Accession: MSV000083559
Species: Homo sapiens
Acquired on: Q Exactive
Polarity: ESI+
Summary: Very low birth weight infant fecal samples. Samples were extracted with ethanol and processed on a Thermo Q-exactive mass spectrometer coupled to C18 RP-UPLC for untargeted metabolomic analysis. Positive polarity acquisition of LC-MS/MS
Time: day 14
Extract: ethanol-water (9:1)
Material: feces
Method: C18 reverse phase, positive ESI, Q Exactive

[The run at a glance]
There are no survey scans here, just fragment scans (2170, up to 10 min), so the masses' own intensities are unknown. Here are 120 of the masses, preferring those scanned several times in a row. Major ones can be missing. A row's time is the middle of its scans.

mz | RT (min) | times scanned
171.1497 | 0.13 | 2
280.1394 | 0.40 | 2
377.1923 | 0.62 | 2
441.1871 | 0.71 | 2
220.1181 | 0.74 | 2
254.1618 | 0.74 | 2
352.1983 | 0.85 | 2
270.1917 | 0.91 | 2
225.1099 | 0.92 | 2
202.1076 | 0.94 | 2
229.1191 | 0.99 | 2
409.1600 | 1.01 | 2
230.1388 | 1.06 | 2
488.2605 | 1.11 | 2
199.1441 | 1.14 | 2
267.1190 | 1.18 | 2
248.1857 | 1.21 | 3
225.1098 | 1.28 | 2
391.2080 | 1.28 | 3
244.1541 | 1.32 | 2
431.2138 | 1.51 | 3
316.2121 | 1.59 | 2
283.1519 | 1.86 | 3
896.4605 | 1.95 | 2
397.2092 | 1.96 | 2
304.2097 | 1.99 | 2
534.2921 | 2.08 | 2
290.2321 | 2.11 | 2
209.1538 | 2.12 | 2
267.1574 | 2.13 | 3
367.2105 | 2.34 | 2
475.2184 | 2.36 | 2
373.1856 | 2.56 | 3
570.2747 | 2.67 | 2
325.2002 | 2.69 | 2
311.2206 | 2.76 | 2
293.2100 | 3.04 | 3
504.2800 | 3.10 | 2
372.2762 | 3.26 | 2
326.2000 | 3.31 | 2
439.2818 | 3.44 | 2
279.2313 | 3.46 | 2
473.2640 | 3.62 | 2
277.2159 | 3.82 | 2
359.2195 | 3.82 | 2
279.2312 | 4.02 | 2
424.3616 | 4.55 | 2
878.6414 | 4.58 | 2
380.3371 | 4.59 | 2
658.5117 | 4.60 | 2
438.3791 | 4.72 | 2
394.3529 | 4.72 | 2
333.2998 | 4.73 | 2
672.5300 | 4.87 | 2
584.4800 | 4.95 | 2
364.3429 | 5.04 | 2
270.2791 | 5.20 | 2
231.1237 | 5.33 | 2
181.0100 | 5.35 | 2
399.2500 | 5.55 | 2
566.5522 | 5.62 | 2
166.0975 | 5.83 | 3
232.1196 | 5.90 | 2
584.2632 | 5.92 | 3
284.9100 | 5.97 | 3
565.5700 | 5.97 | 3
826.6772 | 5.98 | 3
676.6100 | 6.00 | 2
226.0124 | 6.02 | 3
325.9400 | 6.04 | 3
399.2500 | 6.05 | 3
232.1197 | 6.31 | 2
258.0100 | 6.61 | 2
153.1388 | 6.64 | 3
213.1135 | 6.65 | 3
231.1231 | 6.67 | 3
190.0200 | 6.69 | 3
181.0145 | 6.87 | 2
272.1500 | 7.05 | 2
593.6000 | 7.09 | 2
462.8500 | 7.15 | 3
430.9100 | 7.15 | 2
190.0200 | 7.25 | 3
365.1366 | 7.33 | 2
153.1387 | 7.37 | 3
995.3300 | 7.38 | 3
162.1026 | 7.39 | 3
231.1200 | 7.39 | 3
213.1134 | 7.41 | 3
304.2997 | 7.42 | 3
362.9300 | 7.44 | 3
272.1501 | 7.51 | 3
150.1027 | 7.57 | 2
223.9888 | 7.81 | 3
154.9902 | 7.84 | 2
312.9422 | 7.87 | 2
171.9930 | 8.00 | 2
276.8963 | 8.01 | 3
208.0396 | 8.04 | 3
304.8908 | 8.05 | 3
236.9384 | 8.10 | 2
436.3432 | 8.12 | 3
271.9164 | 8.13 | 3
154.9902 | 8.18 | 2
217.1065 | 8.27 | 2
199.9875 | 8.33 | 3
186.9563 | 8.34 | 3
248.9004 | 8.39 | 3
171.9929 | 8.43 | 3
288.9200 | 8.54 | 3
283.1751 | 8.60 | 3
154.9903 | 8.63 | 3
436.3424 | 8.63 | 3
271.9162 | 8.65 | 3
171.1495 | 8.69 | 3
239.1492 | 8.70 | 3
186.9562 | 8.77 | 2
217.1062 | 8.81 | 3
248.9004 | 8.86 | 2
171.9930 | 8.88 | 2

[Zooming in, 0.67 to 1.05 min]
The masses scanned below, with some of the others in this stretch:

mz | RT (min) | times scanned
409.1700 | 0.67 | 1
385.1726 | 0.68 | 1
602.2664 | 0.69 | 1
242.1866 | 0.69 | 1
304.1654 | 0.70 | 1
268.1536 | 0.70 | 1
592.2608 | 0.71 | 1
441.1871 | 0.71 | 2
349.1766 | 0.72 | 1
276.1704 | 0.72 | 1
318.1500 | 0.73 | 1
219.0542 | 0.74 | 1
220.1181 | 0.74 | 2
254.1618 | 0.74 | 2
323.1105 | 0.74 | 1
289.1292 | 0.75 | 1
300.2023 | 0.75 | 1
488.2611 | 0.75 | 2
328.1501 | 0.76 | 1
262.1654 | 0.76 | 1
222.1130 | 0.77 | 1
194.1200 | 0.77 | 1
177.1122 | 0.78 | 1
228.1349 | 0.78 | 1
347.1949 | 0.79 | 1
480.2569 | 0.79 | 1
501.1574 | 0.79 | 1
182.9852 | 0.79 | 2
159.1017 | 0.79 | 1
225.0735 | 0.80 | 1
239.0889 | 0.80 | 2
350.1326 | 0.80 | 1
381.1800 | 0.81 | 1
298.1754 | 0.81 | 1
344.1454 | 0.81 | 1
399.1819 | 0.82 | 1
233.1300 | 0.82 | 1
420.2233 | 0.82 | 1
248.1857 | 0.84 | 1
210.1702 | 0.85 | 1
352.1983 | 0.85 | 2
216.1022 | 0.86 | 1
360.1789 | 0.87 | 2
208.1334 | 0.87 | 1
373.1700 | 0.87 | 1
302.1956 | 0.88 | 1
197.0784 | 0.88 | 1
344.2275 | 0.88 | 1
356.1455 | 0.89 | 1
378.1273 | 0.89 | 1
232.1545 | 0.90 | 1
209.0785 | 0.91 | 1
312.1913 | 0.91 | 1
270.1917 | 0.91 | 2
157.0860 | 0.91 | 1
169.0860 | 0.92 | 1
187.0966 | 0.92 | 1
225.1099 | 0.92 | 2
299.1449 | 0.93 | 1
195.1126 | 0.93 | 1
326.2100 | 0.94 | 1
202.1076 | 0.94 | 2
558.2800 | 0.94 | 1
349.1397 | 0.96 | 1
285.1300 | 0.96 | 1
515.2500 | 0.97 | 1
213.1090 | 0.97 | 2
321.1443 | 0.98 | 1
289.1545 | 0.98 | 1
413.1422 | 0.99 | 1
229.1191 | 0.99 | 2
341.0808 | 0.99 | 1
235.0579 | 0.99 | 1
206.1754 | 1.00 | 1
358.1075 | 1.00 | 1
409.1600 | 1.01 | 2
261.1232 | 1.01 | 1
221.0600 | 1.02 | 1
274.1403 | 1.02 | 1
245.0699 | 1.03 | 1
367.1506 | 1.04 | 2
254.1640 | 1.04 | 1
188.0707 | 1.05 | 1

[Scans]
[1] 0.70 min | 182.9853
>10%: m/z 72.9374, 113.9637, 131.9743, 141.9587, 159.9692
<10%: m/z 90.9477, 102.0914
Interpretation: Likely inorganic or metal-containing ion.

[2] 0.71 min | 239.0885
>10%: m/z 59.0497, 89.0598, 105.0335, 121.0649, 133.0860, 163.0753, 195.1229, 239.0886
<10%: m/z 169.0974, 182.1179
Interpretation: Best ion formula, uncertain: C10H16NaO5+. A better scan would help confirm this.
Annotated peaks:
239.0886 = C10H16NaO5+ (precursor)
163.0753 = C10H11O2+
133.0860 = C6H13O3+
121.0649 = C8H9O+
105.0335 = C7H5O+
89.0598 = C4H9O2+
59.0497 = C3H7O+

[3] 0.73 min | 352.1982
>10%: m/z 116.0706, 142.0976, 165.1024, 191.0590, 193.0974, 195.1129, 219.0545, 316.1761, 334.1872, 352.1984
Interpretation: Best ion formula, uncertain: C16H26N5O4+.
Annotated peaks:
352.1984 = C16H26N5O4+ (precursor)
334.1872 = C16H24N5O3+
316.1761 = C16H22N5O2+
195.1129 = C10H15N2O2+
193.0974 = C10H13N2O2+
191.0590 = C10H9NO3+•
165.1024 = C9H13N2O+
142.0976 = C6H12N3O+
116.0706 = C5H10NO2+

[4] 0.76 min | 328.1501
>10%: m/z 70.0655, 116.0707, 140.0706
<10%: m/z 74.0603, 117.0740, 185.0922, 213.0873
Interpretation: Likely formula C14H21N3O6 ([M+H]+, ion C14H22N3O6+).
Ranked candidates:
CC(O)C(NC(=O)C1CCC(=O)N1)C(=O)N1CCCC1C(=O)O as [M+H]+ (in silico) (16%)
Glu-Thr-Pro, CC(O)C(NC(=O)C(N)CCC(=O)O)C(=O)N1CCCC1C(=O)O as [M+H-H2O]+ (5%)
none of these (79%)
Annotated peaks:
213.0873 = C9H13N2O4+
185.0922 = C8H13N2O3+
140.0706 = C7H10NO2+
116.0707 = C5H10NO2+
74.0603 = C3H8NO+
70.0655 = C4H8N+

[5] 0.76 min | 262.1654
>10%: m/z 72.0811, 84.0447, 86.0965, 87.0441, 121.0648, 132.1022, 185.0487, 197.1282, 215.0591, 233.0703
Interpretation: Likely formula C12H23NO5 ([M+H]+, ion C12H24NO5+). A better scan would help confirm this.
Annotated peaks:
132.1022 = C6H14NO2+
121.0648 = C8H9O+
87.0441 = C4H7O2+
86.0965 = C5H12N+
84.0447 = C4H6NO+
72.0811 = C4H10N+

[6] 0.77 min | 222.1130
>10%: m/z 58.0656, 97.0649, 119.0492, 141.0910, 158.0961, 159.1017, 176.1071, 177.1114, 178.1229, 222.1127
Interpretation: Likely formula C12H15NO3 ([M+H]+, ion C12H16NO3+).
Annotated peaks:
222.1127 = C12H16NO3+ (precursor)
178.1229 = C11H16NO+
176.1071 = C11H14NO+
158.0961 = C11H12N+
141.0910 = C8H13O2+
119.0492 = C8H7O+
97.0649 = C6H9O+
58.0656 = C3H8N+

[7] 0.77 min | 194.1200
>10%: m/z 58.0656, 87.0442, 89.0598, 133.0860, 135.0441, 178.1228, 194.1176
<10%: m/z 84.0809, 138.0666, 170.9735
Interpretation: Likely formula C11H15NO2 ([M+H]+, ion C11H16NO2+).
Annotated peaks:
194.1176 = C11H16NO2+ (precursor)
135.0441 = C8H7O2+
87.0442 = C4H7O2+
84.0809 = C5H10N+
58.0656 = C3H8N+

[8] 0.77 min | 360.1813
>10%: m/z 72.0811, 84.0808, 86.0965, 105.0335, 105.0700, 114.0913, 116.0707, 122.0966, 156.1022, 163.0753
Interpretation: Best ion formula, uncertain: C20H26NO5+.
Annotated peaks:
163.0753 = C10H11O2+
156.1022 = C8H14NO2+
122.0966 = C8H12N+
116.0707 = C5H10NO2+
114.0913 = C6H12NO+
105.0700 = C8H9+
105.0335 = C7H5O+
86.0965 = C5H12N+
84.0808 = C5H10N+
72.0811 = C4H10N+

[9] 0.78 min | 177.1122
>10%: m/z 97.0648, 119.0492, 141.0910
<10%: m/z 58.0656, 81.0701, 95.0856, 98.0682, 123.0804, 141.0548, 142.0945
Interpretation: Likely formula C8H16O4 ([M+H]+, ion C8H17O4+).
Ranked candidates for C8H16O4 [M+H]+:
CC(O)C1(O)CCC(O)OC1C (in silico) (18%)
2,3-Dihydropyrenophorolic acid, CC(O)CCC(O)CCC(=O)O (4%)
none of these (78%)
Annotated peaks:
141.0910 = C8H13O2+
123.0804 = C8H11O+
97.0648 = C6H9O+
95.0856 = C7H11+
81.0701 = C6H9+

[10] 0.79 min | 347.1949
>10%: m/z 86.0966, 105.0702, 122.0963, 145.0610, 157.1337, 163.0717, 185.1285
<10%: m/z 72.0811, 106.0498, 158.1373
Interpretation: By mass alone: 145.0610 C5H9N2O3+, 122.0963 C8H12N+, 106.0498 C3H8NO3+, 105.0702 C8H9+, 86.0966 C5H12N+, 72.0811 C4H10N+. Commonly read as 86.0966 (leucine or isoleucine immonium), though other structures fit. Candidate ion formulas, none certain: C19H27N2O4+, score 0.43.

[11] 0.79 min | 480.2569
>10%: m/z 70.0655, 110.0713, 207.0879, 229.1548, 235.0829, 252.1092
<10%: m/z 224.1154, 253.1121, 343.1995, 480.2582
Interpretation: Likely formula C21H33N7O6 ([M+H]+, ion C21H34N7O6+). Likely class: Polypeptides.
Annotated peaks:
480.2582 = C21H34N7O6+ (precursor)
252.1092 = C10H14N5O3+
235.0829 = C10H11N4O3+
229.1548 = C11H21N2O3+
207.0879 = C9H11N4O2+
110.0713 = C5H8N3+
70.0655 = C4H8N+

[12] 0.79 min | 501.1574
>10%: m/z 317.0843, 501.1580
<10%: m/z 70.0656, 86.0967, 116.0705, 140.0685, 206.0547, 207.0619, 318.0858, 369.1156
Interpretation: Tentatively COc1cc(OC)c(OC2OC(COC3OCC(O)(CO)C3O)C(O)C(O)C2O)c(OC)c1 or a related isomer (C20H30O13, [M+Na]+). Likely class: Organooxygen compounds.
Annotated peaks:
501.1580 = C20H30NaO13+ (precursor)
369.1156 = C15H22NaO9+
317.0843 = C11H18NaO9+
207.0619 = C9H12NaO4+
206.0547 = C9H11NaO4+•

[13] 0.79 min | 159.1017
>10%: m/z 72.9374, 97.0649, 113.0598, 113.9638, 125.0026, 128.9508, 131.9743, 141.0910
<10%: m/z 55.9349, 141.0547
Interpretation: Likely formula C8H14O3 ([M+H]+, ion C8H15O3+).
Annotated peaks:
141.0910 = C8H13O2+
113.0598 = C6H9O2+
97.0649 = C6H9O+

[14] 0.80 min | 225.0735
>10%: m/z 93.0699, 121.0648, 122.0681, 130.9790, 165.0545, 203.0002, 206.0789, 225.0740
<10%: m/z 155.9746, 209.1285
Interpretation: Likely formula C9H14O5 ([M+Na]+, ion C9H14NaO5+). A better scan would help confirm this.
Annotated peaks:
225.0740 = C9H14NaO5+ (precursor)
165.0545 = C9H9O3+
121.0648 = C8H9O+
93.0699 = C7H9+

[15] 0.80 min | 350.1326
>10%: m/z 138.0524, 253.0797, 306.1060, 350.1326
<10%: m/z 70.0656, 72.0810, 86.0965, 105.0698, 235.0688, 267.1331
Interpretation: Elutes with scan 4, and the two masses fit one molecule, C14H21N3O6, as [M+H]+ there and [M+Na]+ here. The ion is then C14H21N3NaO6+.
Ranked candidates for C14H21N3O6 [M+Na]+:
CC(O)C(NC(=O)C1CCC(=O)N1)C(=O)N1CCCC1C(=O)O (in silico) (19%)
Pro-Asp-Pro, O=C(O)CC(NC(=O)C1CCCN1)C(=O)N1CCCC1C(=O)O (5%)
Asp-Pro-Pro, NC(CC(=O)O)C(=O)N1CCCC1C(=O)N1CCCC1C(=O)O (4%)
none of these (72%)
Annotated peaks:
350.1326 = C14H21N3NaO6+ (precursor)
306.1060 = C12H17N3NaO5+
253.0797 = C9H14N2NaO5+
235.0688 = C9H12N2NaO4+
138.0524 = C5H9NNaO2+
105.0698 = C8H9+
86.0965 = C5H12N+
72.0810 = C4H10N+
70.0656 = C4H8N+

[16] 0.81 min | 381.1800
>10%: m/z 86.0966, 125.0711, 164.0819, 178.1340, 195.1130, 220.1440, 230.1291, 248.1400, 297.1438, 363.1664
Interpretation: By mass alone: 86.0966 C5H12N+. Commonly read as 86.0966 (leucine or isoleucine immonium), though other structures fit. Candidate ion formulas, none certain: C14H29N4O6S+, score 0.12.

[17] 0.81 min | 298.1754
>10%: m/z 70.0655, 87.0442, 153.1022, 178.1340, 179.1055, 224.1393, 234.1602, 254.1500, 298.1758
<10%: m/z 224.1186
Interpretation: Precursor loses CH2O2 + H2O to 234.1602. Candidate ion formulas, none certain: C14H24N3O4+, score 0.86. If right, neutral C14H23N3O4, [M+H]+. Assuming C14H24N3O4+: fragment formulas: 254.1500 C12H20N3O3+, 234.1602 C13H20N3O+, 224.1393 C11H18N3O2+, 178.1340 C10H16N3+, 153.1022 C8H13N2O+, 87.0442 C4H7O2+, 70.0655 C4H8N+.

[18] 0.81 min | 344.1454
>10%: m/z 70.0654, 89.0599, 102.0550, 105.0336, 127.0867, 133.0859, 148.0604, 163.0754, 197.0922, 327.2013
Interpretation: Best ion formula, uncertain: C14H22N3O7+.
Annotated peaks:
197.0922 = C9H13N2O3+
163.0754 = C10H11O2+
148.0604 = C5H10NO4+
133.0859 = C6H13O3+
127.0867 = C6H11N2O+
105.0336 = C7H5O+
102.0550 = C4H8NO2+
89.0599 = C4H9O2+
70.0654 = C4H8N+

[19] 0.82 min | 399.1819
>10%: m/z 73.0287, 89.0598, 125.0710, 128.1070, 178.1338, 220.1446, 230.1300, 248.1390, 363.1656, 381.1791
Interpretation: By mass alone: 89.0598 C4H9O2+, 73.0287 C3H5O2+. Commonly read as 89.0598 (polyethylene glycol unit), though other structures fit.

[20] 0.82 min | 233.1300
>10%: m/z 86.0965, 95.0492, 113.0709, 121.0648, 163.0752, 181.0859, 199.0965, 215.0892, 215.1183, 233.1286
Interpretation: Best ion formula, uncertain: C13H17N2O2+. A better scan would help confirm this.
Annotated peaks:
233.1286 = C13H17N2O2+ (precursor)
215.1183 = C13H15N2O+
163.0752 = C10H11O2+
121.0648 = C8H9O+
113.0709 = C5H9N2O+
95.0492 = C6H7O+
86.0965 = C5H12N+

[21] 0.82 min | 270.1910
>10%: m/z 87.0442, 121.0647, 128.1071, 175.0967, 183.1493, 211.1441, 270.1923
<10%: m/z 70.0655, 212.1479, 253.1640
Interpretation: Best ion formula, uncertain: C12H24N5O2+. A better scan would help confirm this.
Ranked candidates for C12H23N5O2 [M+H]+:
cyclo(L-Leu-Arg), CC(C)CC1NC(=O)C(CCCNC(=N)N)NC1=O (20%)
CCC(C)C1NC(=O)C(CCCNC(=N)N)NC1=O (in silico) (4%)
none of these (76%)
Annotated peaks:
270.1923 = C12H24N5O2+ (precursor)
211.1441 = C11H19N2O2+
183.1493 = C10H19N2O+
128.1071 = C7H14NO+
121.0647 = C8H9O+
87.0442 = C4H7O2+
70.0655 = C4H8N+

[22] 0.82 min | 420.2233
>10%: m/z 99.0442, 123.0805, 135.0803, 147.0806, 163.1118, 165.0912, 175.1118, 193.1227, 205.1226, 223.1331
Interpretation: Likely formula C19H30O9 ([M+NH4]+, ion C19H34NO9+).
Annotated peaks:
223.1331 = C13H19O3+
205.1226 = C13H17O2+
193.1227 = C12H17O2+
175.1118 = C12H15O+
165.0912 = C10H13O2+
163.1118 = C11H15O+
147.0806 = C10H11O+
135.0803 = C9H11O+
123.0805 = C8H11O+
99.0442 = C5H7O2+

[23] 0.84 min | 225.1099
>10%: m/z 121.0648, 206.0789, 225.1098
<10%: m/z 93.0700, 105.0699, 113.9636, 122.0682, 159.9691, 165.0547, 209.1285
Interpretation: Likely formula C10H18O4 ([M+Na]+, ion C10H18NaO4+).
Annotated peaks:
225.1098 = C10H18NaO4+ (precursor)
121.0648 = C8H9O+
105.0699 = C8H9+
93.0700 = C7H9+

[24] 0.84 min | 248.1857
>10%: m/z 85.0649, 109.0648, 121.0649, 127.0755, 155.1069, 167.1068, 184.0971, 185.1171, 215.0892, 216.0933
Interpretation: Likely formula C12H22O4 ([M+NH4]+, ion C12H26NO4+).
Annotated peaks:
185.1171 = C10H17O3+
167.1068 = C10H15O2+
155.1069 = C9H15O2+
127.0755 = C7H11O2+
121.0649 = C8H9O+
109.0648 = C7H9O+
85.0649 = C5H9O+

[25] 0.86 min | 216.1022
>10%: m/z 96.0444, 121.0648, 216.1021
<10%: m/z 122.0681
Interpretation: Likely formula C13H13NO2 ([M+H]+, ion C13H14NO2+).
Annotated peaks:
216.1021 = C13H14NO2+ (precursor)
121.0648 = C8H9O+
96.0444 = C5H6NO+

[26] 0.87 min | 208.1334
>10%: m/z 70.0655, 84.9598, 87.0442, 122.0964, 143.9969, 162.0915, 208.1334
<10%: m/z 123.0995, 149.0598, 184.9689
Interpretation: Likely formula C12H18NO2 ([M]+, ion C12H18NO2+).
Ranked candidates for C12H18NO2 [M]+:
4-(2,4,6-trimethylpyridin-1-ium-1-yl)butanoic acid, Cc1cc(C)[n+](CCCC(=O)O)c(C)c1 (35%)
none of these (65%)
Annotated peaks:
208.1334 = C12H18NO2+ (precursor)
162.0915 = C10H12NO+
149.0598 = C9H9O2+
122.0964 = C8H12N+
87.0442 = C4H7O2+
70.0655 = C4H8N+

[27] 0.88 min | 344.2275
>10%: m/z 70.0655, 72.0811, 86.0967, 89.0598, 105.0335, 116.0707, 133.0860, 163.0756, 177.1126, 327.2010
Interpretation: Composition C14H34NO8+; not identified further. Likely class: Organooxygen compounds.
Annotated peaks:
327.2010 = C14H31O8+
177.1126 = C8H17O4+
163.0756 = C10H11O2+
133.0860 = C6H13O3+
105.0335 = C7H5O+
89.0598 = C4H9O2+

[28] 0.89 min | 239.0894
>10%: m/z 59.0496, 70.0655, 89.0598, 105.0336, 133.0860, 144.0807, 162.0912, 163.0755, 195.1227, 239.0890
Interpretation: By mass alone: 144.0807 C10H10N+, 89.0598 C4H9O2+, 70.0655 C4H8N+, 59.0496 C3H7O+. Commonly read as 89.0598 (polyethylene glycol unit), 70.0655 (proline immonium), though other structures fit.

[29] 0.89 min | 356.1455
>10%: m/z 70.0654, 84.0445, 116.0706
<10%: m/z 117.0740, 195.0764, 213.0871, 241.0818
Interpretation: Likely formula C15H21N3O7 ([M+H]+, ion C15H22N3O7+).
Ranked candidates:
Glu-Glu-Pro, NC(CCC(=O)O)C(=O)NC(CCC(=O)O)C(=O)N1CCCC1C(=O)O as [M+H-H2O]+ (18%)
O=C(O)CCC(NC(=O)C1CCC(=O)N1)C(=O)N1CCCC1C(=O)O as [M+H]+ (in silico) (13%)
none of these (69%)
Annotated peaks:
241.0818 = C10H13N2O5+
213.0871 = C9H13N2O4+
195.0764 = C9H11N2O3+
116.0706 = C5H10NO2+
84.0445 = C4H6NO+
70.0654 = C4H8N+

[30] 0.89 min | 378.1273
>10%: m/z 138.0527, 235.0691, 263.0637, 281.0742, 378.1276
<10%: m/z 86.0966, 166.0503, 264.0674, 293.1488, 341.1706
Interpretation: Elutes with scan 29, and together they fit one molecule, C15H21N3O7, as [M+H]+ there and [M+Na]+ here. So this ion is probably C15H21N3NaO7+.
Ranked candidates for C15H21N3O7 [M+Na]+:
O=C(O)CCC(NC(=O)C1CCC(=O)N1)C(=O)N1CCCC1C(=O)O (in silico) (19%)
none of these (81%)
Annotated peaks:
378.1276 = C15H21N3NaO7+ (precursor)
281.0742 = C10H14N2NaO6+
263.0637 = C10H12N2NaO5+
235.0691 = C9H12N2NaO4+
166.0503 = C8H8NO3+
138.0527 = C5H9NNaO2+
86.0966 = C5H12N+

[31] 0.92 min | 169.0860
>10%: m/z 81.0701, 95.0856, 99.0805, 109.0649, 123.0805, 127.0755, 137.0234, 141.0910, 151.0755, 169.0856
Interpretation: Composition C9H13O3+; not identified further.
Annotated peaks:
169.0856 = C9H13O3+ (precursor)
151.0755 = C9H11O2+
141.0910 = C8H13O2+
127.0755 = C7H11O2+
123.0805 = C8H11O+
109.0649 = C7H9O+
99.0805 = C6H11O+
95.0856 = C7H11+
81.0701 = C6H9+

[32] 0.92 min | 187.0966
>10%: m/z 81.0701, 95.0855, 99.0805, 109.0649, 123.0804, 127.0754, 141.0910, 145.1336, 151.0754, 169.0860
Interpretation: Likely formula C9H14O4 ([M+H]+, ion C9H15O4+).
Annotated peaks:
169.0860 = C9H13O3+
151.0754 = C9H11O2+
141.0910 = C8H13O2+
127.0754 = C7H11O2+
123.0804 = C8H11O+
109.0649 = C7H9O+
99.0805 = C6H11O+
95.0855 = C7H11+
81.0701 = C6H9+

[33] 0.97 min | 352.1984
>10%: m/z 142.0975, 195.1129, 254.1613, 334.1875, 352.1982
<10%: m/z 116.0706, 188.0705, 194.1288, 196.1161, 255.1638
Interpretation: Precursor loses H2O to 334.1875. Candidate ion formulas, none certain: C16H26N5O4+, score 0.78. If right, neutral C16H25N5O4, [M+H]+. Assuming C16H26N5O4+: fragments: 334.1875 C16H24N5O3+, 254.1613 C11H20N5O2+, 195.1129 C10H15N2O2+, 194.1288 C10H16N3O+, 188.0705 C11H10NO2+, 142.0975 C6H12N3O+, 116.0706 C5H10NO2+.

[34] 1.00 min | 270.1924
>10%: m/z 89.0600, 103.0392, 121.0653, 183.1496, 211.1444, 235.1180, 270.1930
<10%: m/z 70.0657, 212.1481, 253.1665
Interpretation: Best ion formula, uncertain: C12H24N5O2+.
Ranked candidates for C12H23N5O2 [M+H]+:
cyclo(L-Leu-Arg), CC(C)CC1NC(=O)C(CCCNC(=N)N)NC1=O (30%)
CCC(C)C1NC(=O)C(CCCNC(=N)N)NC1=O (in silico) (5%)
none of these (65%)
Annotated peaks:
270.1930 = C12H24N5O2+ (precursor)
253.1665 = C12H21N4O2+
211.1444 = C11H19N2O2+
183.1496 = C10H19N2O+
121.0653 = C8H9O+
70.0657 = C4H8N+

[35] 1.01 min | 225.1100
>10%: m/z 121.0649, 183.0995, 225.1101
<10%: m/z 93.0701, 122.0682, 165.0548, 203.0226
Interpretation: Likely formula C10H18O4 ([M+Na]+, ion C10H18NaO4+).
Annotated peaks:
225.1101 = C10H18NaO4+ (precursor)
183.0995 = C8H16NaO3+
121.0649 = C8H9O+
93.0701 = C7H9+

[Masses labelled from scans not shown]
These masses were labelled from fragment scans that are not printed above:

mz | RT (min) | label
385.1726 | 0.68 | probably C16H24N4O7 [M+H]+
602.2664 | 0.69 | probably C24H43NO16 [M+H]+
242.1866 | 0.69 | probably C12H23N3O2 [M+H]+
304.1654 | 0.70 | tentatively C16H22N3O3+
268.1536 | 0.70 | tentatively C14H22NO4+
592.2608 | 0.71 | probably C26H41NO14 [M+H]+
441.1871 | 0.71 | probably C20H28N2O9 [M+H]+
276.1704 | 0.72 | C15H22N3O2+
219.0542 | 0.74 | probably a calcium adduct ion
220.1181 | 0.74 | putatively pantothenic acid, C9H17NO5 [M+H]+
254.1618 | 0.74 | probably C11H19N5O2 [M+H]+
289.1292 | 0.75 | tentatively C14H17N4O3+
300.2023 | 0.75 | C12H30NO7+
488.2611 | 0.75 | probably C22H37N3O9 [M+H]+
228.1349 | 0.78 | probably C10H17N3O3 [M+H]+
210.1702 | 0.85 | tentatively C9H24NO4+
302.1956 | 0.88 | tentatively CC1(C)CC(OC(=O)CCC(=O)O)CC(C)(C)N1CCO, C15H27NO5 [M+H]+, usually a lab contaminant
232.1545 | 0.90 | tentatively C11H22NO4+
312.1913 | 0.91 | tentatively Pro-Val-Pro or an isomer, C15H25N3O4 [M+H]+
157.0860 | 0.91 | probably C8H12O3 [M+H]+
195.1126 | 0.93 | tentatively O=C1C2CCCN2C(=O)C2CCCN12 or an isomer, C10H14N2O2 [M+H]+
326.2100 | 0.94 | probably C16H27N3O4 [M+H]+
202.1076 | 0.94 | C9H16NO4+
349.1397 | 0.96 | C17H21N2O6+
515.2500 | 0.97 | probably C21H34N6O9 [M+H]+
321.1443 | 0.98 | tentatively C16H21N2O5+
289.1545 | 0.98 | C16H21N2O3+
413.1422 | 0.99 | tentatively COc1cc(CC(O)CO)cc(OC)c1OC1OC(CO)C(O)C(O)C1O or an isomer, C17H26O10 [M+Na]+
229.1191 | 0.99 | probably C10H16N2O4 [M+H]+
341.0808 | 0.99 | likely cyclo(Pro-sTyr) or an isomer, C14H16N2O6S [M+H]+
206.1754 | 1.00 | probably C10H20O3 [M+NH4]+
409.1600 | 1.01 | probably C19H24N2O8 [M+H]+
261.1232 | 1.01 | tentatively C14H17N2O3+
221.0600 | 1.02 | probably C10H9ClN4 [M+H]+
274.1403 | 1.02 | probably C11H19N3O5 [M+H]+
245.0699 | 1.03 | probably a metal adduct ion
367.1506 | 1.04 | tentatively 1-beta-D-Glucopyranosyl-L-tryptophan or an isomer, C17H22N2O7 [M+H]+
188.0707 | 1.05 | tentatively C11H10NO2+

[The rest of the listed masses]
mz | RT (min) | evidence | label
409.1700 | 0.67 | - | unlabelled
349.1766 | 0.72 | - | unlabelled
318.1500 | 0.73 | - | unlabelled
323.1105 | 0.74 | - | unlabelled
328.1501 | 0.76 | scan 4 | probably C14H21N3O6 [M+H]+
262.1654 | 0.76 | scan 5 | probably C12H23NO5 [M+H]+
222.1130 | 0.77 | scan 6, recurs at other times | probably C12H15NO3 [M+H]+ (perhaps background, or a peak's tail)
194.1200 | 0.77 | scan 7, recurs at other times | probably C11H15NO2 [M+H]+ (perhaps background, or a peak's tail)
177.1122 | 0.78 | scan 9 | probably C8H16O4 [M+H]+
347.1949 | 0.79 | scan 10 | unlabelled
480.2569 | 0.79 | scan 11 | probably C21H33N7O6 [M+H]+
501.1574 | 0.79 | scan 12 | tentatively COc1cc(OC)c(OC2OC(COC3OCC(O)(CO)C3O)C(O)C(O)C2O)c(OC)c1 or an isomer, C20H30O13 [M+Na]+
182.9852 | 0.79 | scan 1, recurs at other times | probably an inorganic or metal-containing ion (perhaps background, or a peak's tail)
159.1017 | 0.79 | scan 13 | probably C8H14O3 [M+H]+
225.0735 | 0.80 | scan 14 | probably C9H14O5 [M+Na]+
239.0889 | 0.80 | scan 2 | tentatively C10H16NaO5+
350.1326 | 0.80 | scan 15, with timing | probably [M+Na]+ of the molecule that gives 328.1501 (C14H21N3O6)
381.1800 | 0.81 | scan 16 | unlabelled
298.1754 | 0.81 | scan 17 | unlabelled
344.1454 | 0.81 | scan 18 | tentatively C14H22N3O7+
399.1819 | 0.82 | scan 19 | unlabelled
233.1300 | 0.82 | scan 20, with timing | probably [M+NH4]+ of the molecule that gives 216.1022 (C13H13NO2)
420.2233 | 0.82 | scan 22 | probably C19H30O9 [M+NH4]+
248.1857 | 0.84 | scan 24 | probably C12H22O4 [M+NH4]+
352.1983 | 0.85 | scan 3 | tentatively C16H26N5O4+
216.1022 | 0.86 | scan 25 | probably C13H13NO2 [M+H]+
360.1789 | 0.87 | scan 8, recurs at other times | tentatively C20H26NO5+ (perhaps background, or a peak's tail)
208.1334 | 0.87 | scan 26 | probably C12H18NO2 [M]+
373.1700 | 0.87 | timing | probably [M+NH4]+ of the molecule that gives 356.1455 (C15H21N3O7)
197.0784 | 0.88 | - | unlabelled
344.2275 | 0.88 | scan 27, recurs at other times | C14H34NO8+ (perhaps background, or a peak's tail)
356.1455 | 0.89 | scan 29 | probably C15H21N3O7 [M+H]+
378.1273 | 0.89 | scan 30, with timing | probably [M+Na]+ of the molecule that gives 356.1455 (C15H21N3O7)
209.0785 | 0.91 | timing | probably [M+Na]+ of the molecule that gives 187.0966 (C9H14O4)
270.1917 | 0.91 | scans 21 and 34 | tentatively C12H24N5O2+
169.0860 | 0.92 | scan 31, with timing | probably [M+H-H2O]+ of the molecule that gives 187.0966 (C9H14O4)
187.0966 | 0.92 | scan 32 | probably C9H14O4 [M+H]+
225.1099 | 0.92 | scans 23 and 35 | probably C10H18O4 [M+Na]+
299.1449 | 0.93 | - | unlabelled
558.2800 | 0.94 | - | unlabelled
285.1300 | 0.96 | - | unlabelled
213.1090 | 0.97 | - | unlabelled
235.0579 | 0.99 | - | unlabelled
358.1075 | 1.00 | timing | probably [M+NH4]+ of the molecule that gives 341.0808 (likely cyclo(Pro-sTyr) or an isomer)
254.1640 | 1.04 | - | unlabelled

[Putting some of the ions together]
- At 0.76 min, 2 masses probably come from one molecule, C14H21N3O6: 328.1501 [M+H]+ and 350.1326 [M+Na]+.
- At 0.86 min, 2 masses probably come from one molecule, C13H13NO2: 216.1022 [M+H]+ and 233.1300 [M+NH4]+.
- At 0.89 min, 3 masses probably come from one molecule, C15H21N3O7: 356.1455 [M+H]+, 378.1273 [M+Na]+ and 373.1700 [M+NH4]+.
- At 0.92 min, 3 masses probably come from one molecule, C9H14O4: 187.0966 [M+H]+, 209.0785 [M+Na]+ and 169.0860 [M+H-H2O]+.
- At 0.99 min, 2 masses probably come from one molecule, likely cyclo(Pro-sTyr) or an isomer (C14H16N2O6S): 341.0808 [M+H]+ and 358.1075 [M+NH4]+.